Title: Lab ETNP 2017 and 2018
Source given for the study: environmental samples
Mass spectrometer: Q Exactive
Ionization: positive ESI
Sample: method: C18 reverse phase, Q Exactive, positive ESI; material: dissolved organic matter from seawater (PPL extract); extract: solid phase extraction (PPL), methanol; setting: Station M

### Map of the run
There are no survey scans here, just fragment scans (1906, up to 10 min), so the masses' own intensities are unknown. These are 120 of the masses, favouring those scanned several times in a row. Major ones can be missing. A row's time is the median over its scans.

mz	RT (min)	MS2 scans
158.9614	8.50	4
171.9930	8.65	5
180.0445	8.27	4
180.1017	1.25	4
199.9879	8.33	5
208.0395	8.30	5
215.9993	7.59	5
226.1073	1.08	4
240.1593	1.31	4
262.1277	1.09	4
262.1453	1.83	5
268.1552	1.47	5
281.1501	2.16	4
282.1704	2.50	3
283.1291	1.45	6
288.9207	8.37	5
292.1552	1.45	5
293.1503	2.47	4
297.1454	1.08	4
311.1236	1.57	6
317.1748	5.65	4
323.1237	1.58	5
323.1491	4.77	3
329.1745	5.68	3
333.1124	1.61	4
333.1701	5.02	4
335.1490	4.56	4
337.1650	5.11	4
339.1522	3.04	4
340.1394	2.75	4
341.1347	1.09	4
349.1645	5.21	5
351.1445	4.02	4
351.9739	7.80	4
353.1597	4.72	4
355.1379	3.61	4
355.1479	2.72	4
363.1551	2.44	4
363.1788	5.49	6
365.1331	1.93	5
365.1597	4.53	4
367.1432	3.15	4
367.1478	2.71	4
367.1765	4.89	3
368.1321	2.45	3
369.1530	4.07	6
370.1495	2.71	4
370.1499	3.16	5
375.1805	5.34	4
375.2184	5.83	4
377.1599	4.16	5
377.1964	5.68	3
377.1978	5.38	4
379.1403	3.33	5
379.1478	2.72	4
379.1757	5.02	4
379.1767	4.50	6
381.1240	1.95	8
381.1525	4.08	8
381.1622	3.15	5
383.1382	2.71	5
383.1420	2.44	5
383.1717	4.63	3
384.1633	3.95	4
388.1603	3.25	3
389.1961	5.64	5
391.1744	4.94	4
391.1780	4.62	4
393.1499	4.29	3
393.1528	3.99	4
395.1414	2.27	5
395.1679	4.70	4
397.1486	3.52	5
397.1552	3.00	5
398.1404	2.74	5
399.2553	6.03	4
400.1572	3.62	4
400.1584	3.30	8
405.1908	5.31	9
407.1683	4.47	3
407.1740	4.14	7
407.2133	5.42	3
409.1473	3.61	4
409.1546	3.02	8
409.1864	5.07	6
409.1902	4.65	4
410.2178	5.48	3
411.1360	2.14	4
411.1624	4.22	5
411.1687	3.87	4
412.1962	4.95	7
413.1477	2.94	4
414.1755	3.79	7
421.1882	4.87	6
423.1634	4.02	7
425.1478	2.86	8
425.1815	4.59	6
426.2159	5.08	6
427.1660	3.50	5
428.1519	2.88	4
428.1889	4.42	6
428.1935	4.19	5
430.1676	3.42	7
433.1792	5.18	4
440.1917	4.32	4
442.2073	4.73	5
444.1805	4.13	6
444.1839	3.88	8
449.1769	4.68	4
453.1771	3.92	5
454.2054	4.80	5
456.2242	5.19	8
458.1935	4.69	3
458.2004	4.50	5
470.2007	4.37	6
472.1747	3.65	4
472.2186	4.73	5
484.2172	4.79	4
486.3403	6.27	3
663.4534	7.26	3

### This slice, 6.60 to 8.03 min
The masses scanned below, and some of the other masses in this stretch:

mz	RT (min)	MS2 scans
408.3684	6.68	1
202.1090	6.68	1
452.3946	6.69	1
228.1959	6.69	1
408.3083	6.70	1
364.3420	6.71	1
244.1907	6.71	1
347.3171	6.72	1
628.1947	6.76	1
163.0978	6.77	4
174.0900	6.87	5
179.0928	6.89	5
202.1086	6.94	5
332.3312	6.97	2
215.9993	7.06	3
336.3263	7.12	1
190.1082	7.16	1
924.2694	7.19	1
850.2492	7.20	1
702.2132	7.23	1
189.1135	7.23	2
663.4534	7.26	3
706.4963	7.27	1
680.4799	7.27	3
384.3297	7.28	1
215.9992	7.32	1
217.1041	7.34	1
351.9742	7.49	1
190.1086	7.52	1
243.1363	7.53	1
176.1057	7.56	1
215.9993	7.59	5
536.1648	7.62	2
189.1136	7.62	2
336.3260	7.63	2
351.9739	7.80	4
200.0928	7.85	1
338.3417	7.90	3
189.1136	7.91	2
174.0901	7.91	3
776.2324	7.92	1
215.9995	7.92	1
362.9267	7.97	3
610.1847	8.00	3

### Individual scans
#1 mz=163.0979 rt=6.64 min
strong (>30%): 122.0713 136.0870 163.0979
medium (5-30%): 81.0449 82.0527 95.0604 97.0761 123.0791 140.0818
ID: Composition C8H11N4+; not identified further. Estimated probability 1.00.
Peak assignments: 81.0449 = C4H5N2+ (loss of C4H6N2); 95.0604 = C5H7N2+ (loss of C3H4N2); 97.0761 = C5H9N2+ (loss of C3H2N2); 122.0713 = C6H8N3+ (loss of C2H3N); 123.0791 = C6H9N3+•; 136.0870 = C7H10N3+ (loss of HCN); 163.0979 = precursor

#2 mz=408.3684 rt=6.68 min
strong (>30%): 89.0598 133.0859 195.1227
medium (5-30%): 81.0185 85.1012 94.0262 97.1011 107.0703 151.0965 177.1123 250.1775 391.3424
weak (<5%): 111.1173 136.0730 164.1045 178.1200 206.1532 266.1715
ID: Tentatively 2-[2-[2-(2-tetradecoxyethoxy)ethoxy]ethoxy]ethanol, CCCCCCCCCCCCCCOCCOCCOCCOCCO or a related isomer (C22H46O5, [M+NH4]+). Estimated probability 0.66. Class: Organooxygen compounds.
Peak assignments: 85.1012 = C6H13+; 97.1011 = C7H13+; 107.0703 = C4H11O3+; 111.1173 = C8H15+; 151.0965 = C6H15O4+; 195.1227 = C8H19O5+; 391.3424 = C22H47O5+ (loss of NH3)

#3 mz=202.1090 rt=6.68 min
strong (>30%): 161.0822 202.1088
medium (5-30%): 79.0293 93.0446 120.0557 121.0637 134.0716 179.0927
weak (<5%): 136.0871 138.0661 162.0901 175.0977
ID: Composition C10H12N5+; not identified further. Estimated probability 0.99.
Peak assignments: 79.0293 = C4H3N2+; 93.0446 = C5H5N2+; 120.0557 = C6H6N3+ (loss of C4H6N2); 134.0716 = C7H8N3+ (loss of C3H4N2); 161.0822 = C8H9N4+ (loss of C2H3N); 202.1088 = precursor

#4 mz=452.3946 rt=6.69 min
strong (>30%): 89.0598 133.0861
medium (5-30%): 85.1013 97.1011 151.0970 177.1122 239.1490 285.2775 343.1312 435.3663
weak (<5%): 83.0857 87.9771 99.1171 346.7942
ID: Tentatively CCCCCCCCCCCCCCOCCOCCOCCOCCOCCO or a related isomer (C24H50O6, [M+NH4]+). Estimated probability 0.54. Class: Organooxygen compounds.
Peak assignments: 85.1013 = C6H13+; 97.1011 = C7H13+; 151.0970 = C6H15O4+; 239.1490 = C10H23O6+; 435.3663 = C24H51O6+ (loss of NH3)

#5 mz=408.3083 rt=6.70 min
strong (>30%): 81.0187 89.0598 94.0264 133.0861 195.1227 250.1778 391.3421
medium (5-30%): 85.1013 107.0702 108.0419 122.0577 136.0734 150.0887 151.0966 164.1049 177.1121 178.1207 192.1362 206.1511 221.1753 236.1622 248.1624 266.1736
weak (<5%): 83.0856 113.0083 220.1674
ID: Best ion formula, uncertain: C22H43NNaO4+. Estimated probability 0.67.
Peak assignments: 85.1013 = C6H13+; 94.0264 = C3H5NNaO+; 107.0702 = C4H11O3+; 108.0419 = C4H7NNaO+; 122.0577 = C5H9NNaO+; 136.0734 = C6H11NNaO+; 150.0887 = C7H13NNaO+; 151.0966 = C6H15O4+; 164.1049 = C8H15NNaO+; 178.1207 = C9H17NNaO+; 192.1362 = C10H19NNaO+; 206.1511 = C11H21NNaO+; 220.1674 = C12H23NNaO+; 221.1753 = C11H25O4+; 236.1622 = C12H23NNaO2+; 248.1624 = C13H23NNaO2+; 250.1778 = C13H25NNaO2+; 266.1736 = C13H25NNaO3+

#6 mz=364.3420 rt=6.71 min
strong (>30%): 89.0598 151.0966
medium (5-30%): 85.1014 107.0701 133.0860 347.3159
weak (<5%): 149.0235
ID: Tentatively 2-[2-(2-tetradecoxyethoxy)ethoxy]ethanol, CCCCCCCCCCCCCCOCCOCCOCCO or a related isomer (C20H42O4, [M+NH4]+). Estimated probability 0.61. Class: Organooxygen compounds.
Peak assignments: 85.1014 = C6H13+; 107.0701 = C4H11O3+; 151.0966 = C6H15O4+; 347.3159 = C20H43O4+ (loss of NH3)

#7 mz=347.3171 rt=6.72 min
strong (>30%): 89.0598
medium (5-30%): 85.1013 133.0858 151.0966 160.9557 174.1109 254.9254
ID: [M+H]+ of C20H42O4; probably 2-[2-(2-tetradecoxyethoxy)ethoxy]ethanol, CCCCCCCCCCCCCCOCCOCCOCCO or a near isomer. Estimated probability 0.71. Class: Organooxygen compounds.
Peak assignments: 85.1013 = C6H13+; 151.0966 = C6H15O4+

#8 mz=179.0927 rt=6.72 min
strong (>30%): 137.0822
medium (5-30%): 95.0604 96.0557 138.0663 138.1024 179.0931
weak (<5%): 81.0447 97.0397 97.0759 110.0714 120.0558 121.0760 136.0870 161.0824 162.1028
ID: Composition C8H11N4O+; not identified further. Estimated probability 1.00.
Peak assignments: 95.0604 = C5H7N2+ (loss of C3H4N2O); 96.0557 = C4H6N3+ (loss of C4H5NO); 97.0397 = C4H5N2O+ (loss of C4H6N2); 110.0714 = C5H8N3+ (loss of C3H3NO); 120.0558 = C6H6N3+ (loss of C2H5NO); 136.0870 = C7H10N3+ (loss of HNCO); 137.0822 = C6H9N4+ (loss of C2H2O); 138.0663 = C6H8N3O+ (loss of C2H3N); 179.0931 = precursor

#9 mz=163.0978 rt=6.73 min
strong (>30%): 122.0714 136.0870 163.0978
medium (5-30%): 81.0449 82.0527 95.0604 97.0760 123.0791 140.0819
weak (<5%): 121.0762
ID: Composition C8H11N4+; not identified further. Estimated probability 1.00.
Peak assignments: 81.0449 = C4H5N2+ (loss of C4H6N2); 95.0604 = C5H7N2+ (loss of C3H4N2); 97.0760 = C5H9N2+ (loss of C3H2N2); 122.0714 = C6H8N3+ (loss of C2H3N); 123.0791 = C6H9N3+•; 136.0870 = C7H10N3+ (loss of HCN); 163.0978 = precursor

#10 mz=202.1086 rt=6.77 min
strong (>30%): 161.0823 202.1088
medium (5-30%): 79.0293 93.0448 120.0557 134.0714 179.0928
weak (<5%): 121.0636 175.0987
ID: Composition C10H12N5+; not identified further. Estimated probability 0.99.
Peak assignments: 79.0293 = C4H3N2+; 93.0448 = C5H5N2+; 120.0557 = C6H6N3+ (loss of C4H6N2); 134.0714 = C7H8N3+ (loss of C3H4N2); 161.0823 = C8H9N4+ (loss of C2H3N); 202.1088 = precursor

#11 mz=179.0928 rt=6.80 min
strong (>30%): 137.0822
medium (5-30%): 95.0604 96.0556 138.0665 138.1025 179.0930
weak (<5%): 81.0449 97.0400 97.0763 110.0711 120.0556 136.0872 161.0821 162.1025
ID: Composition C8H11N4O+; not identified further. Estimated probability 0.96.
Peak assignments: 95.0604 = C5H7N2+ (loss of C3H4N2O); 96.0556 = C4H6N3+ (loss of C4H5NO); 97.0400 = C4H5N2O+ (loss of C4H6N2); 120.0556 = C6H6N3+ (loss of C2H5NO); 137.0822 = C6H9N4+ (loss of C2H2O); 138.0665 = C6H8N3O+ (loss of C2H3N); 161.0821 = C8H9N4+ (loss of H2O); 179.0930 = precursor

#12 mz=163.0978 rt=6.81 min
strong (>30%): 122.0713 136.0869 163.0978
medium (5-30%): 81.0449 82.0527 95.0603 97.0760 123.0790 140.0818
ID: Composition C8H11N4+; not identified further. Estimated probability 1.00.
Peak assignments: 81.0449 = C4H5N2+ (loss of C4H6N2); 95.0603 = C5H7N2+ (loss of C3H4N2); 97.0760 = C5H9N2+ (loss of C3H2N2); 122.0713 = C6H8N3+ (loss of C2H3N); 123.0790 = C6H9N3+•; 136.0869 = C7H10N3+ (loss of HCN); 163.0978 = precursor

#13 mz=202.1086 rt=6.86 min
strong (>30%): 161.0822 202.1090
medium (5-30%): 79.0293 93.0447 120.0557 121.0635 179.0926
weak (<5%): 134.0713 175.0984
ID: Composition C10H12N5+; not identified further. Estimated probability 1.00.
Peak assignments: 79.0293 = C4H3N2+; 93.0447 = C5H5N2+; 120.0557 = C6H6N3+ (loss of C4H6N2); 134.0713 = C7H8N3+ (loss of C3H4N2); 161.0822 = C8H9N4+ (loss of C2H3N); 202.1090 = precursor

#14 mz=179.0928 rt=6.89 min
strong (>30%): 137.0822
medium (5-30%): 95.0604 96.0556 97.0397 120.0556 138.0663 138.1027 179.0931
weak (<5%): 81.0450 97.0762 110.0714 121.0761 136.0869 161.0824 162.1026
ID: Composition C8H11N4O+; not identified further. Estimated probability 0.96.
Peak assignments: 95.0604 = C5H7N2+ (loss of C3H4N2O); 96.0556 = C4H6N3+ (loss of C4H5NO); 97.0397 = C4H5N2O+ (loss of C4H6N2); 110.0714 = C5H8N3+ (loss of C3H3NO); 120.0556 = C6H6N3+ (loss of C2H5NO); 137.0822 = C6H9N4+ (loss of C2H2O); 138.0663 = C6H8N3O+ (loss of C2H3N); 161.0824 = C8H9N4+ (loss of H2O); 179.0931 = precursor

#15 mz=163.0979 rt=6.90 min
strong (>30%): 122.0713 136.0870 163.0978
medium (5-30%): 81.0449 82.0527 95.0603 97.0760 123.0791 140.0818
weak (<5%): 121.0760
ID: Composition C8H11N4+; not identified further. Estimated probability 1.00.
Peak assignments: 81.0449 = C4H5N2+ (loss of C4H6N2); 95.0603 = C5H7N2+ (loss of C3H4N2); 97.0760 = C5H9N2+ (loss of C3H2N2); 122.0713 = C6H8N3+ (loss of C2H3N); 123.0791 = C6H9N3+•; 136.0870 = C7H10N3+ (loss of HCN); 163.0978 = precursor

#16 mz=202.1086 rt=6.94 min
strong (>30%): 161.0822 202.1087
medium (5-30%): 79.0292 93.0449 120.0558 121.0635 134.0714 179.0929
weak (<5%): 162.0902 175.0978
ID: Composition C10H12N5+; not identified further. Estimated probability 1.00.
Peak assignments: 79.0292 = C4H3N2+; 93.0449 = C5H5N2+; 120.0558 = C6H6N3+ (loss of C4H6N2); 134.0714 = C7H8N3+ (loss of C3H4N2); 161.0822 = C8H9N4+ (loss of C2H3N); 202.1087 = precursor

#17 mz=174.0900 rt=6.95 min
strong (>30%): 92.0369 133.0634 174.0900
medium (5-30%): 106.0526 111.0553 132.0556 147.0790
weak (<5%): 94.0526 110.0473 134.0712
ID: Losses from the precursor: HCN to 147.0790. Small ions: 132.0556 C7H6N3+.

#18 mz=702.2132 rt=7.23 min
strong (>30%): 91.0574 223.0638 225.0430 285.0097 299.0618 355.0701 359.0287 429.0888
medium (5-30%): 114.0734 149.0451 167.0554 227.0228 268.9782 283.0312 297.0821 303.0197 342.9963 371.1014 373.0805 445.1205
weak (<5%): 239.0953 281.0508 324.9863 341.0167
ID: Likely siloxane background ion. Estimated probability 0.95.

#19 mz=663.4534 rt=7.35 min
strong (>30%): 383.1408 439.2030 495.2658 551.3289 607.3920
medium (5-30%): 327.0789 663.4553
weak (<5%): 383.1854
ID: Putatively Tris(2,4-di-tert-butylphenyl)phosphate (C42H63O4P, [M+H]+): CC(C)(C)c1cc(C(C)(C)C)ccc1OP(=O)(Oc1ccc(C(C)(C)C)cc1C(C)(C)C)Oc1ccc(C(C)(C)C)cc1C(C)(C)C. Compound class: Organic acids and derivatives / Organic phosphoric acids and derivatives.
Peak assignments: 383.1408 = C22H24O4P+; 439.2030 = C26H32O4P+; 495.2658 = C30H40O4P+; 551.3289 = C34H48O4P+; 607.3920 = C38H56O4P+ (loss of C4H8); 663.4553 = precursor

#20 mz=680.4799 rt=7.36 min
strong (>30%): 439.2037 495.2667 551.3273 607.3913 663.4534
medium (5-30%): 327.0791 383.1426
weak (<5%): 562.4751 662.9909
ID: Comes out with scan 19, and the two masses fit one molecule, C42H63O4P, as [M+H]+ there and [M+NH4]+ here. Likely Tris(2,4-di-tert-butylphenyl)phosphate, CC(C)(C)c1ccc(OP(=O)(Oc2ccc(C(C)(C)C)cc2C(C)(C)C)Oc2ccc(C(C)(C)C)cc2C(C)(C)C)c(C(C)(C)C)c1 (C42H63O4P, [M+NH4]+). Estimated probability 0.84. Class: Organic phosphoric acids and derivatives.
Structure candidates for C42H63O4P [M+NH4]+, most likely first: Tris(2,4-di-tert-butylphenyl)phosphate, CC(C)(C)c1ccc(OP(=O)(Oc2ccc(C(C)(C)C)cc2C(C)(C)C)Oc2ccc(C(C)(C)C)cc2C(C)(C)C)c(C(C)(C)C)c1, p=0.84; other, p=0.16
Peak assignments: 383.1426 = C22H24O4P+; 439.2037 = C26H32O4P+; 495.2667 = C30H40O4P+; 551.3273 = C34H48O4P+; 607.3913 = C38H56O4P+ (loss of C4H11N); 663.4534 = C42H64O4P+ (loss of NH3)

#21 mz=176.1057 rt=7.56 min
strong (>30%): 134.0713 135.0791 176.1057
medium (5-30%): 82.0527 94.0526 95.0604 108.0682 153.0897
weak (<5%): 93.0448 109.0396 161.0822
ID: Small ions: 134.0713 C7H8N3+.

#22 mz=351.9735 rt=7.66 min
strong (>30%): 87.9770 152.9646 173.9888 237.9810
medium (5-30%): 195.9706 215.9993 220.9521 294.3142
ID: Likely inorganic or metal-containing ion. Estimated probability 0.80.

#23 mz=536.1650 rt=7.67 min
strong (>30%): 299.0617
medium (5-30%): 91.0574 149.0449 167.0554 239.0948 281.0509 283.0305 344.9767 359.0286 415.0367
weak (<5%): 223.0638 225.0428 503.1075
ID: Likely siloxane background ion. Estimated probability 0.95.

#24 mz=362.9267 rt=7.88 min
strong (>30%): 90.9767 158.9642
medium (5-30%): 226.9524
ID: Likely salt cluster ion. Estimated probability 0.94.

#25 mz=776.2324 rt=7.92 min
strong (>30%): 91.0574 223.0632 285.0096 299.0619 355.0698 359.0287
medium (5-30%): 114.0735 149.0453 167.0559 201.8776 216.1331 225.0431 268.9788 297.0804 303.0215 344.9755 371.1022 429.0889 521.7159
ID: Likely siloxane background ion. Estimated probability 0.95.

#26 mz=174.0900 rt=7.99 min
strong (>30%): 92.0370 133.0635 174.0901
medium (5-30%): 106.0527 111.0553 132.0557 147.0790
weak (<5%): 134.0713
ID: Small ions: 132.0557 C7H6N3+.

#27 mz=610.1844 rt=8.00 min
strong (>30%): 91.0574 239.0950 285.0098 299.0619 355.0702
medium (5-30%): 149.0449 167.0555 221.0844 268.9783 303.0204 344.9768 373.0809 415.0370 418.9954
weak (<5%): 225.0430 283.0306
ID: Likely siloxane background ion. Estimated probability 0.95.

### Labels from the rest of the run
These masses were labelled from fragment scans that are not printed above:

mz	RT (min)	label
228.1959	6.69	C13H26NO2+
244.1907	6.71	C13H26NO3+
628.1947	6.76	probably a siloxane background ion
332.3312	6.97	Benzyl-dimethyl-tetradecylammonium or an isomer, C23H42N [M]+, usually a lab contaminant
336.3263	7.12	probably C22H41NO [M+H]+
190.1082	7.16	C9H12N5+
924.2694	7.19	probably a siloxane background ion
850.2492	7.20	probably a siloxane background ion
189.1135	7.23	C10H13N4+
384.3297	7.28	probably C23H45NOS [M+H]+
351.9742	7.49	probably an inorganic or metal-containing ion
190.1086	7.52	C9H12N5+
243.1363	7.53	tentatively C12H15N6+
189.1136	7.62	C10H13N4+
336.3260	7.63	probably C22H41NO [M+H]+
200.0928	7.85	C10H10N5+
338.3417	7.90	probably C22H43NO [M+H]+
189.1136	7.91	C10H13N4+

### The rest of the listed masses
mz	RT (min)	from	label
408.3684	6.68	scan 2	tentatively 2-[2-[2-(2-tetradecoxyethoxy)ethoxy]ethoxy]ethanol or an isomer, C22H46O5 [M+NH4]+, usually a lab contaminant
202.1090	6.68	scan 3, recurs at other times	C10H12N5+ (perhaps background, or a peak's tail)
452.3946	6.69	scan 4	tentatively CCCCCCCCCCCCCCOCCOCCOCCOCCOCCO or an isomer, C24H50O6 [M+NH4]+, usually a lab contaminant
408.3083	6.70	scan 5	tentatively C22H43NNaO4+
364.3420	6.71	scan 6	tentatively 2-[2-(2-tetradecoxyethoxy)ethoxy]ethanol or an isomer, C20H42O4 [M+NH4]+, usually a lab contaminant
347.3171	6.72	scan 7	likely 2-[2-(2-tetradecoxyethoxy)ethoxy]ethanol or an isomer, C20H42O4 [M+H]+, usually a lab contaminant
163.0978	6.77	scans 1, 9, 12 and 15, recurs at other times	C8H11N4+ (perhaps background, or a peak's tail)
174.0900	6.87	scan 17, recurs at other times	unlabelled (perhaps background, or a peak's tail)
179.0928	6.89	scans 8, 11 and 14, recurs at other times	C8H11N4O+ (perhaps background, or a peak's tail)
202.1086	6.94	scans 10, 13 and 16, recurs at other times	C10H12N5+ (perhaps background, or a peak's tail)
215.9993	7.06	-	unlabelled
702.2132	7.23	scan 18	probably a siloxane background ion
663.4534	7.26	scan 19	putatively Tris(2,4-di-tert-butylphenyl)phosphate, C42H63O4P [M+H]+, usually a lab contaminant
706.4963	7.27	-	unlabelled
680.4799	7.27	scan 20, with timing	probably [M+NH4]+ of the molecule that gives 663.4534 (putatively Tris(2,4-di-tert-butylphenyl)phosphate), usually a lab contaminant
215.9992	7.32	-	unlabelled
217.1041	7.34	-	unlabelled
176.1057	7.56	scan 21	unlabelled
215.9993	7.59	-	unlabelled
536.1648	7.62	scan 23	probably a siloxane background ion
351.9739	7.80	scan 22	probably an inorganic or metal-containing ion
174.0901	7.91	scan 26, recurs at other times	unlabelled (perhaps background, or a peak's tail)
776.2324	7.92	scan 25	probably a siloxane background ion
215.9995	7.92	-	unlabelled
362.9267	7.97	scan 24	probably a salt cluster ion
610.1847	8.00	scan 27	probably a siloxane background ion

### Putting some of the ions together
- At 7.26 min, 2 masses probably come from one molecule, putatively Tris(2,4-di-tert-butylphenyl)phosphate (C42H63O4P), usually a lab contaminant: 663.4534 [M+H]+ and 680.4799 [M+NH4]+.